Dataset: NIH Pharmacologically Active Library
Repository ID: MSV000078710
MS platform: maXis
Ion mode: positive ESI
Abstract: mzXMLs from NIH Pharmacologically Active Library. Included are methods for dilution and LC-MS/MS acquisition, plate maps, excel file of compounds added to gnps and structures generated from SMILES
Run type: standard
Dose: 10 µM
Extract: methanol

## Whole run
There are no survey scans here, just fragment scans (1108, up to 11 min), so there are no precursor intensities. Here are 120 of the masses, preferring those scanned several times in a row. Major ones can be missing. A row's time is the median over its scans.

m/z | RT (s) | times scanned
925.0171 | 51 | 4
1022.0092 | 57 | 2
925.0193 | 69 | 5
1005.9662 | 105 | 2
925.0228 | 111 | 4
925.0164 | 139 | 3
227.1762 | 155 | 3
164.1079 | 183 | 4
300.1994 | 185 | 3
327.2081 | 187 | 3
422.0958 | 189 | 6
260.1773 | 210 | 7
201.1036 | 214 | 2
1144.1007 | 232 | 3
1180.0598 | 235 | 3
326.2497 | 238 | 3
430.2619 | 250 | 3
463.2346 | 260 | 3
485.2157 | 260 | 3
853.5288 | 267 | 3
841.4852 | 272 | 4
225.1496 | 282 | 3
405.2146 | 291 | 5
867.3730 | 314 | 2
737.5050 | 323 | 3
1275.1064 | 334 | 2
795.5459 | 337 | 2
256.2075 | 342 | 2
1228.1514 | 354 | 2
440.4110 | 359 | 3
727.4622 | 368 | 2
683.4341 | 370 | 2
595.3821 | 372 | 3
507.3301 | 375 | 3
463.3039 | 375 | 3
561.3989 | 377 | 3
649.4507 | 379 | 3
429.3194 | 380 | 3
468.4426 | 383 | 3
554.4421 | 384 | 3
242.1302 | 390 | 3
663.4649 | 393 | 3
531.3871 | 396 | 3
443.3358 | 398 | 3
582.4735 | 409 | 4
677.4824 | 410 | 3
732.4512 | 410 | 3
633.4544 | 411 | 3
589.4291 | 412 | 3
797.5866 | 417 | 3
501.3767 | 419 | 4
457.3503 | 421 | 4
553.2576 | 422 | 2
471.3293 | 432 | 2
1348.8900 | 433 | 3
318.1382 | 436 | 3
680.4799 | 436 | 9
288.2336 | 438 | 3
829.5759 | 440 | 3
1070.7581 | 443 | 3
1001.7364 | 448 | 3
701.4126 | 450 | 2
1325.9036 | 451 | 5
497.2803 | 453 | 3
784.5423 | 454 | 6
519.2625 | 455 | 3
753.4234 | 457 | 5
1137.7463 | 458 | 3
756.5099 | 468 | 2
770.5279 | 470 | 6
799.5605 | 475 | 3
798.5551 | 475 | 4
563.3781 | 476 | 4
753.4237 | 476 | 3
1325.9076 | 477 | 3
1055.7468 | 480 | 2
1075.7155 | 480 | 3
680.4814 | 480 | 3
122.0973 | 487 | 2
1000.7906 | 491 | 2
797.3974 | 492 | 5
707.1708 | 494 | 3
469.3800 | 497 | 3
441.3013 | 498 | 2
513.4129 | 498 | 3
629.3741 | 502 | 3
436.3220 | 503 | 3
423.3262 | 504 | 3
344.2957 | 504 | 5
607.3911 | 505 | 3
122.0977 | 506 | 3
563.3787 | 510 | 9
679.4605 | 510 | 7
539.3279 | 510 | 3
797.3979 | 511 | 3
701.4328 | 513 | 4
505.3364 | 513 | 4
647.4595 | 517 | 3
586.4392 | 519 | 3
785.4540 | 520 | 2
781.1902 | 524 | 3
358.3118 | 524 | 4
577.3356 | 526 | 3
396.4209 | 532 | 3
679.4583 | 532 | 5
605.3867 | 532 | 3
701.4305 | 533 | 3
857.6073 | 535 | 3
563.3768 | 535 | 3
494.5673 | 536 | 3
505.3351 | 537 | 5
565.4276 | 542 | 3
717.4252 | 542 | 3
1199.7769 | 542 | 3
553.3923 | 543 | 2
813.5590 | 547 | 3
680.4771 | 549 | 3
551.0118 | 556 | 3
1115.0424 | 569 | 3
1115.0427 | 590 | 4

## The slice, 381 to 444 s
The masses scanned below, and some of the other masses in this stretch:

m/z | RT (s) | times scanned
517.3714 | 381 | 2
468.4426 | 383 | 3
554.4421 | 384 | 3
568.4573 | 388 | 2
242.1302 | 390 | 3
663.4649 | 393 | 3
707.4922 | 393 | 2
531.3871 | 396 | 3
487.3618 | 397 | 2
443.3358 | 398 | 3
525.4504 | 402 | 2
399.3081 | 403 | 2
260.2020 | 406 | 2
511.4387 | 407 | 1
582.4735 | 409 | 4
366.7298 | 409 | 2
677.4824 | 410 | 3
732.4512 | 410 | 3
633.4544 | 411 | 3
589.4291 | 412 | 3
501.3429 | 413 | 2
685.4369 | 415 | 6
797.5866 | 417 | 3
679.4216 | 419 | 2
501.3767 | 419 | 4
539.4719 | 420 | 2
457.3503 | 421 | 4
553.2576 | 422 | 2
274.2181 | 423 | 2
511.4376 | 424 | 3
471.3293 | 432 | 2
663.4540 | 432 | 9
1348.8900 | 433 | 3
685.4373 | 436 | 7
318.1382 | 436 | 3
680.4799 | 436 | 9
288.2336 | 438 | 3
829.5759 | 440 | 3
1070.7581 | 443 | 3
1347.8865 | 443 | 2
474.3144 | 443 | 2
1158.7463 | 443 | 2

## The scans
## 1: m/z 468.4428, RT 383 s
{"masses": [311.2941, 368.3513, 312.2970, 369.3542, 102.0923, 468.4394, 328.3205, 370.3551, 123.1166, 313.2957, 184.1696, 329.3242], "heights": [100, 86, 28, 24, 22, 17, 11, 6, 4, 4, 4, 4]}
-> Tentatively CCCCCCCCCCCCCCCCCC(=O)OCCN1C(C)(C)CC(O)CC1(C)C or a related isomer (C29H57NO3, [M+H]+).
Peak formulas, by exact mass:
  102.0923 C5H12NO+
  123.1166 C9H15+
  311.2941 C20H39O2+
  328.3205 C20H42NO2+
  368.3513 C23H46NO2+
  468.4394 precursor

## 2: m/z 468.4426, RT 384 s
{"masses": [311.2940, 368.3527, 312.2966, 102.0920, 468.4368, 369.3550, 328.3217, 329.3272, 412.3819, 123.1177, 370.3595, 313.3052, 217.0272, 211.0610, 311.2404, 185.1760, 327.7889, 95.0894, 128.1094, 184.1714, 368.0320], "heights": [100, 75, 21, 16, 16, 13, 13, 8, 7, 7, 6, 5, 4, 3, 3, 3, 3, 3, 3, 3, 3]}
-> Tentatively CCCCCCCCCCCCCCCCCC(=O)OCCN1C(C)(C)CC(O)CC1(C)C or a related isomer (C29H57NO3, [M+H]+). Class: Fatty Acyls.
Peak formulas, by exact mass:
  102.0920 C5H12NO+
  123.1177 C9H15+
  311.2940 C20H39O2+
  328.3217 C20H42NO2+
  368.3527 C23H46NO2+
  412.3819 C25H50NO3+ (C4H8 lost)
  468.4368 precursor

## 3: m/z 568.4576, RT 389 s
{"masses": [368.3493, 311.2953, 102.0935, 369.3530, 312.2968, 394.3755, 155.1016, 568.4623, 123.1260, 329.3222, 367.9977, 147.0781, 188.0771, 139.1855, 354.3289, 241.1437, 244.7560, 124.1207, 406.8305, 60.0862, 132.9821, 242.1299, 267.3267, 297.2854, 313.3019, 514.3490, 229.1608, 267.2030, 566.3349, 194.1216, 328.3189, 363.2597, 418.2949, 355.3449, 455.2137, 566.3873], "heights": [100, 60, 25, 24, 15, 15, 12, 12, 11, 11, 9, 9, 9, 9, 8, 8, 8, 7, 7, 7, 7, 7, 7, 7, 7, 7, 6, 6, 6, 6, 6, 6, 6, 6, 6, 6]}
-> Ion C33H62NO6+, likely [M+H]+ of C33H61NO6; structure open. A better scan would help confirm this.
Possible structures for C33H61NO6 [M+H]+ (probability):
  CCCCCCCCCCCCCCCCCC(=O)OCCN1C(C)(C)CC(OC(=O)CCC(=O)O)CC1(C)C (in silico): 18%
  other: 82%
Peak formulas, by exact mass:
  147.0781 C10H11O+
  229.1608 C16H21O+
  241.1437 C13H21O4+
  311.2953 C20H39O2+
  328.3189 C20H42NO2+
  329.3222 C24H41+
  368.3493 C23H46NO2+
  568.4623 precursor

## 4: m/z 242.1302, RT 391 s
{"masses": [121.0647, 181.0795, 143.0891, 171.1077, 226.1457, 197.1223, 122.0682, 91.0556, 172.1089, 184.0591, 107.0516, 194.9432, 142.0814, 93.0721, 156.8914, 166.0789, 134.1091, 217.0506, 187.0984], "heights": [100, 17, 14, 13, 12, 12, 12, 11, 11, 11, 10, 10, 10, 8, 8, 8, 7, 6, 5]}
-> Ion formula probably C14H16N3O+. May be an in-source fragment. Much of the strong signal is not assigned to this ion.

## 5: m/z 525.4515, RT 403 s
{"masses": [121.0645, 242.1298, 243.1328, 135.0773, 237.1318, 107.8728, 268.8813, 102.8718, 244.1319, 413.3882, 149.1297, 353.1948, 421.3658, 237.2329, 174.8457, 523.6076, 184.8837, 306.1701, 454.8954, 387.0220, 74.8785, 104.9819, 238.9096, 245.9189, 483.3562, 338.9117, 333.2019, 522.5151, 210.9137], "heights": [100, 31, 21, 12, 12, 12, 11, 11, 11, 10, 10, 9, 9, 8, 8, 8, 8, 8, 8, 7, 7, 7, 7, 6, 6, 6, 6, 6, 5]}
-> Ion formula probably C33H57N4O+.
Peak formulas, by exact mass:
  121.0645 C8H9O+
  237.2329 C15H29N2+
  242.1298 C14H16N3O+
  413.3882 C28H49N2+

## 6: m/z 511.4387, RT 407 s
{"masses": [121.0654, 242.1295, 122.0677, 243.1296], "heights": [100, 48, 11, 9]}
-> The ion is C32H55N4O+. Class: Phenol ethers.
Peak formulas, by exact mass:
  121.0654 C8H9O+
  242.1295 C14H16N3O+

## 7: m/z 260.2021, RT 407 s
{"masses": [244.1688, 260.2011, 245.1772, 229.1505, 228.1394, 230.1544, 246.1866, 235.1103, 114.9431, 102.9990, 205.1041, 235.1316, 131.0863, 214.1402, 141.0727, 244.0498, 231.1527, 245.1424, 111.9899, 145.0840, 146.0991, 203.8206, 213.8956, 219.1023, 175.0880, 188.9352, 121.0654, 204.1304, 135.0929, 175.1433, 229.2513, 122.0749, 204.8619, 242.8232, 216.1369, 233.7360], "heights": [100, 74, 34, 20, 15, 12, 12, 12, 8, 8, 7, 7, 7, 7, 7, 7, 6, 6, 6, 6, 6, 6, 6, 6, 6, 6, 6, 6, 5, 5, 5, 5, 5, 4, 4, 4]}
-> Ion formula probably C17H26NO+.
Peak formulas, by exact mass:
  121.0654 C8H9O+
  131.0863 C10H11+
  216.1369 C14H18NO+ (C3H8 lost)
  230.1544 C15H20NO+ (C2H6 lost)
  244.1688 C16H22NO+ (CH4 lost)
  246.1866 C16H24NO+ (CH2 lost)
  260.2011 precursor

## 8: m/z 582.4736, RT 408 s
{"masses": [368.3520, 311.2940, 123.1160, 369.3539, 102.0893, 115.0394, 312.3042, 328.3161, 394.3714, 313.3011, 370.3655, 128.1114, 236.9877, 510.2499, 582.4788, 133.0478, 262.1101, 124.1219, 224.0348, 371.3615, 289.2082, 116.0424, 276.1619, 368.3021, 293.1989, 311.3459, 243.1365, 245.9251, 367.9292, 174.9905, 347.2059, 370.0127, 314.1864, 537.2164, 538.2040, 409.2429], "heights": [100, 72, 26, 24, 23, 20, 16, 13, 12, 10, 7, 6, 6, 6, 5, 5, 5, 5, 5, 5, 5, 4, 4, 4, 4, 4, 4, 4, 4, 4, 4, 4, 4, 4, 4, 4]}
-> Ion formula probably C34H64NO6+. A better scan would help confirm this.
Peak formulas, by exact mass:
  102.0893 C5H12NO+
  115.0394 C5H7O3+
  123.1160 C9H15+
  133.0478 C5H9O4+
  243.1365 C16H19O2+
  311.2940 C20H39O2+
  368.3520 C23H46NO2+
  370.3655 C23H48NO2+
  394.3714 C25H48NO2+

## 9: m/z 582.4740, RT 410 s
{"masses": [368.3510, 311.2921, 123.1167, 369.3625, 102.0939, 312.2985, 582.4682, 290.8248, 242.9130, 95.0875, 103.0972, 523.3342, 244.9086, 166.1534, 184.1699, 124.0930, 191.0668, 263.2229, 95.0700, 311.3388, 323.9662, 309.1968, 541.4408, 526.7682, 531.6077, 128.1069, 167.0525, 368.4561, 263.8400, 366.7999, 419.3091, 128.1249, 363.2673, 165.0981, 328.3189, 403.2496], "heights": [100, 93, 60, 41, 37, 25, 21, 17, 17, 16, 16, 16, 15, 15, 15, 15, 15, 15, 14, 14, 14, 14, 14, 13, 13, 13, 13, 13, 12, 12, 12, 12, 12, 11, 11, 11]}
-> Ion formula probably C34H64NO6+.
Peak formulas, by exact mass:
  123.1167 C9H15+
  128.1069 C7H14NO+
  184.1699 C11H22NO+
  263.2229 C14H31O4+
  311.2921 C20H39O2+
  328.3189 C20H42NO2+
  368.3510 C23H46NO2+
  541.4408 C32H61O6+ (C2H3N lost)
  582.4682 precursor

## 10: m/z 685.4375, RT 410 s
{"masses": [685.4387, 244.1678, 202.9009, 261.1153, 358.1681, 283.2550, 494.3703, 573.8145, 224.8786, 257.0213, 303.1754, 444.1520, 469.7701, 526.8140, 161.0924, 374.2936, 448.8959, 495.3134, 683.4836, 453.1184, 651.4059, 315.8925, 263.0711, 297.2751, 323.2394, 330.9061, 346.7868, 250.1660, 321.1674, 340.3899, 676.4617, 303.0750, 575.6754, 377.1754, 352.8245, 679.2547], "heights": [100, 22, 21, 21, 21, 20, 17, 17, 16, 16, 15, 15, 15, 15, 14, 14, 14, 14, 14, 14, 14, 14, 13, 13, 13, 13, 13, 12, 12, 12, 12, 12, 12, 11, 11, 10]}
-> The ion is C42H63NaO4P+. Another ion of the same compound would help confirm this.

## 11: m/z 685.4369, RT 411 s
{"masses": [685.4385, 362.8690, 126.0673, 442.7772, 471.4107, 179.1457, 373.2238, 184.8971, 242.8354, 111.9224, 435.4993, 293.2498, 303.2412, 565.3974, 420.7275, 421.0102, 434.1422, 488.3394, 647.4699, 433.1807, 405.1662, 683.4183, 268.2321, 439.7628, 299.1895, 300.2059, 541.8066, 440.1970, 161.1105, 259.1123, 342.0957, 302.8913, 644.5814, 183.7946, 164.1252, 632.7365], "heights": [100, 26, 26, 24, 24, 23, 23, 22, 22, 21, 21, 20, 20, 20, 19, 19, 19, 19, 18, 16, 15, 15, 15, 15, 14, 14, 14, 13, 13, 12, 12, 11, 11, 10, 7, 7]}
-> Ion formula probably C42H63NaO4P+. Another ion of the same compound would help confirm this.

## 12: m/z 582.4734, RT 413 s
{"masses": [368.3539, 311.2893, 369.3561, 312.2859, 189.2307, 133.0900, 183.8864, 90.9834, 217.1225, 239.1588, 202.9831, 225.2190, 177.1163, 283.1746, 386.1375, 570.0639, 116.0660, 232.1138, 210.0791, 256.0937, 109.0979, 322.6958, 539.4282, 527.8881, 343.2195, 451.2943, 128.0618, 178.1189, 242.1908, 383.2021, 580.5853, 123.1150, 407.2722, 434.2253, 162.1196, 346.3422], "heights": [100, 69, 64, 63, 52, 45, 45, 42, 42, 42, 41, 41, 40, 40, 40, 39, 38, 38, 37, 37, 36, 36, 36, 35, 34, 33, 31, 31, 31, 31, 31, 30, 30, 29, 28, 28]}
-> Ion formula probably C34H64NO6+. A better scan would help confirm this. Much of the strong signal is not assigned to this ion.

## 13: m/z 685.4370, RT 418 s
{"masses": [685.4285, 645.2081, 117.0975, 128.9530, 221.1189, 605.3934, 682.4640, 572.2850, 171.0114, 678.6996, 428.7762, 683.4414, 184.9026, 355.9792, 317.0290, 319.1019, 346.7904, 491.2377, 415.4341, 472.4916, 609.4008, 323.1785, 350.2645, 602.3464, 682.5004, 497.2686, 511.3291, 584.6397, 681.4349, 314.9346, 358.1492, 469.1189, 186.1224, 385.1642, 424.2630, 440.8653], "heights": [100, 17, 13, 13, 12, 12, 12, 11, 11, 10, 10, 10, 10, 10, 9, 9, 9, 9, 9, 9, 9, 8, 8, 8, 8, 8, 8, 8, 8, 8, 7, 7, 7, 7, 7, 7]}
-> Ion formula probably C42H63NaO4P+. Another ion of the same compound would help confirm this.

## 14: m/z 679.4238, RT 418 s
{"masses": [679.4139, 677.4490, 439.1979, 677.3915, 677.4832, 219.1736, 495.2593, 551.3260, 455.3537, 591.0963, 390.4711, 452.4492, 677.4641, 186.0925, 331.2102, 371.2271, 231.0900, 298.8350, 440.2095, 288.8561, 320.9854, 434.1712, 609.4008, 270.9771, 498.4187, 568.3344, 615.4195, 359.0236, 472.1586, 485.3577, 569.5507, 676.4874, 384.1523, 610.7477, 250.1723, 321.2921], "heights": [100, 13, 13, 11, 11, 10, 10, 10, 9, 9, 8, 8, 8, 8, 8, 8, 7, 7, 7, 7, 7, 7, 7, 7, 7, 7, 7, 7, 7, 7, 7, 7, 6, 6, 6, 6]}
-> Ion formula probably C39H60NaO8+. Another ion of the same compound would help confirm this.

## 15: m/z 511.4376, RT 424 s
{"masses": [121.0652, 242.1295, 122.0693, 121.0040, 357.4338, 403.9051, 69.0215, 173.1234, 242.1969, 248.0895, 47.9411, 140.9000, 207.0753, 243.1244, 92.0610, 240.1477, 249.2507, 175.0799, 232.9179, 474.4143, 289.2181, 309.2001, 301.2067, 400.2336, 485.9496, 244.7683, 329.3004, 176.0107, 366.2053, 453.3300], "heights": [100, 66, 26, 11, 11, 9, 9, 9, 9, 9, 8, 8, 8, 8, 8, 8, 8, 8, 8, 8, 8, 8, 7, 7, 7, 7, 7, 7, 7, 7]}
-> Thonzonium, CCCCCCCCCCCCCCCC[N+](C)(C)CCN(Cc1ccc(OC)cc1)c1ncccn1 or a close isomer (C32H55N4O, [M]+).
Peak formulas, by exact mass:
  121.0652 C8H9O+
  240.1477 C15H18N3+
  242.1295 C14H16N3O+
  243.1244 C13H15N4O+

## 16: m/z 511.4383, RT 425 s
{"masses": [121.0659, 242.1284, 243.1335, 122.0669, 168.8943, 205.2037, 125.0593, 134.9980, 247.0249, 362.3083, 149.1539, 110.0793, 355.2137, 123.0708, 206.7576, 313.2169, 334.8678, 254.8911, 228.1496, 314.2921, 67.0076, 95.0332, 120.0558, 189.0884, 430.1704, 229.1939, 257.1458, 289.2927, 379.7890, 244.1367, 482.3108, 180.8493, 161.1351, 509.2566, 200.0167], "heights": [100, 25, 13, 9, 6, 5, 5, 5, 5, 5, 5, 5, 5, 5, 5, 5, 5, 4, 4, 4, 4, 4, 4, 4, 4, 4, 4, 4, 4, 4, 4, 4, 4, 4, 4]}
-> The ion is C32H55N4O+. Class: Phenol ethers.
Peak formulas, by exact mass:
  120.0558 C6H6N3+
  121.0659 C8H9O+
  205.2037 C9H25N4O+
  228.1496 C14H18N3+
  229.1939 C17H25+
  242.1284 C14H16N3O+
  289.2927 C15H37N4O+

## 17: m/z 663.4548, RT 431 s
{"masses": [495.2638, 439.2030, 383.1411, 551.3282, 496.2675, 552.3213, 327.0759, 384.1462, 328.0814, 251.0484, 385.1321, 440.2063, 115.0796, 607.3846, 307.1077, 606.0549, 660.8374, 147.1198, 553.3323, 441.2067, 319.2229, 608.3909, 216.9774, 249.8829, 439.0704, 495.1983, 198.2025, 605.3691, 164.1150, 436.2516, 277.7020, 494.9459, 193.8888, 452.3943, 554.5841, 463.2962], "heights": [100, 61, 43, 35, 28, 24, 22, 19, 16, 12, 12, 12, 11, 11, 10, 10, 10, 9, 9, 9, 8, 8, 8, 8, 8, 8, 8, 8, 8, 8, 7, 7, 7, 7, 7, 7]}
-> The ion is C42H64O4P+.
Possible structures for C42H63O4P [M+H]+ (probability):
  Tris(2,4-di-tert-butylphenyl)phosphate, CC(C)(C)c1ccc(OP(=O)(Oc2ccc(C(C)(C)C)cc2C(C)(C)C)Oc2ccc(C(C)(C)C)cc2C(C)(C)C)c(C(C)(C)C)c1: 31%
  tris(2,5-ditert-butylphenyl) phosphate, CC(C)(C)c1ccc(C(C)(C)C)c(OP(=O)(Oc2cc(C(C)(C)C)ccc2C(C)(C)C)Oc2cc(C(C)(C)C)ccc2C(C)(C)C)c1: 4%
  other: 65%
Peak formulas, by exact mass:
  383.1411 C22H24O4P+
  439.2030 C26H32O4P+
  463.2962 C27H44O4P+
  495.2638 C30H40O4P+
  551.3282 C34H48O4P+
  605.3691 C38H54O4P+ (C4H10 lost)
  607.3846 C38H56O4P+ (C4H8 lost)

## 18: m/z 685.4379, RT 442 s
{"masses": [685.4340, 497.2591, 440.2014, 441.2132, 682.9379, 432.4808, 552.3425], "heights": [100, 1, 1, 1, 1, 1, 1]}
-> The ion is C42H63NaO4P+. Another ion of the same compound would help confirm this.

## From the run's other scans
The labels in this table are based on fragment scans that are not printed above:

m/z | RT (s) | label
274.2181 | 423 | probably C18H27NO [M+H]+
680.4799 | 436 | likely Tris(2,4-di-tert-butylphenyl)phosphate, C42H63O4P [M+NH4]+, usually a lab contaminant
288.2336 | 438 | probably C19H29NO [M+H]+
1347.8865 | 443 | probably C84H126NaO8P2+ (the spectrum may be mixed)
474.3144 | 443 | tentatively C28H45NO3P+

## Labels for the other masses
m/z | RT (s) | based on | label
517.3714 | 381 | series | likely an ethoxylated polymer, one of a series 44.026 Da apart in neutral mass
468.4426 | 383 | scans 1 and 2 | tentatively CCCCCCCCCCCCCCCCCC(=O)OCCN1C(C)(C)CC(O)CC1(C)C or an isomer, C29H57NO3 [M+H]+, usually a lab contaminant
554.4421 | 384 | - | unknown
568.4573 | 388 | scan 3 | probably C33H61NO6 [M+H]+
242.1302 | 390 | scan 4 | tentatively C14H16N3O+ (the spectrum may be mixed)
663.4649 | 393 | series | likely an ethoxylated polymer, one of a series 44.026 Da apart in neutral mass
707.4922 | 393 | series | likely an ethoxylated polymer, one of a series 44.026 Da apart in neutral mass
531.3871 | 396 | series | likely an ethoxylated polymer, one of a series 44.026 Da apart in neutral mass
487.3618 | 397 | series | likely an ethoxylated polymer, one of a series 44.026 Da apart in neutral mass
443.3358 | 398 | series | likely an ethoxylated polymer, one of a series 44.026 Da apart in neutral mass
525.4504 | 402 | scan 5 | tentatively C33H57N4O+
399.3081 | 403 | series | likely an ethoxylated polymer, one of a series 44.026 Da apart in neutral mass
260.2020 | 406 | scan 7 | tentatively C17H26NO+
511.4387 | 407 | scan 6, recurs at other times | C32H55N4O+ (perhaps background, or a peak's tail)
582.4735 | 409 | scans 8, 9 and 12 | tentatively C34H64NO6+
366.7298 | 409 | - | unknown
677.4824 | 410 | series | likely an ethoxylated polymer, one of a series 44.026 Da apart in neutral mass
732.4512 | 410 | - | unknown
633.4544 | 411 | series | likely an ethoxylated polymer, one of a series 44.026 Da apart in neutral mass
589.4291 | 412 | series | likely an ethoxylated polymer, one of a series 44.026 Da apart in neutral mass
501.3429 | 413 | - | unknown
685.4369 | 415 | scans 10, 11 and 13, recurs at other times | probably C42H63NaO4P+ (perhaps background, or a peak's tail)
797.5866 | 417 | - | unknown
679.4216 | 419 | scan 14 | tentatively C39H60NaO8+
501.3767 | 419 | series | likely an ethoxylated polymer, one of a series 44.026 Da apart in neutral mass
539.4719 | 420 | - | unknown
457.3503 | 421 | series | likely an ethoxylated polymer, one of a series 44.026 Da apart in neutral mass
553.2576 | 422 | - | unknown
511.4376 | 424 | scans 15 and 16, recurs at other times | Thonzonium or an isomer, C32H55N4O [M]+ (perhaps background, or a peak's tail)
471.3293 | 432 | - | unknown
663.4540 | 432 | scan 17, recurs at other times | C42H64O4P+ (perhaps background, or a peak's tail)
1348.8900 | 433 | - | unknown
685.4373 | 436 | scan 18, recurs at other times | probably C42H63NaO4P+ (perhaps background, or a peak's tail)
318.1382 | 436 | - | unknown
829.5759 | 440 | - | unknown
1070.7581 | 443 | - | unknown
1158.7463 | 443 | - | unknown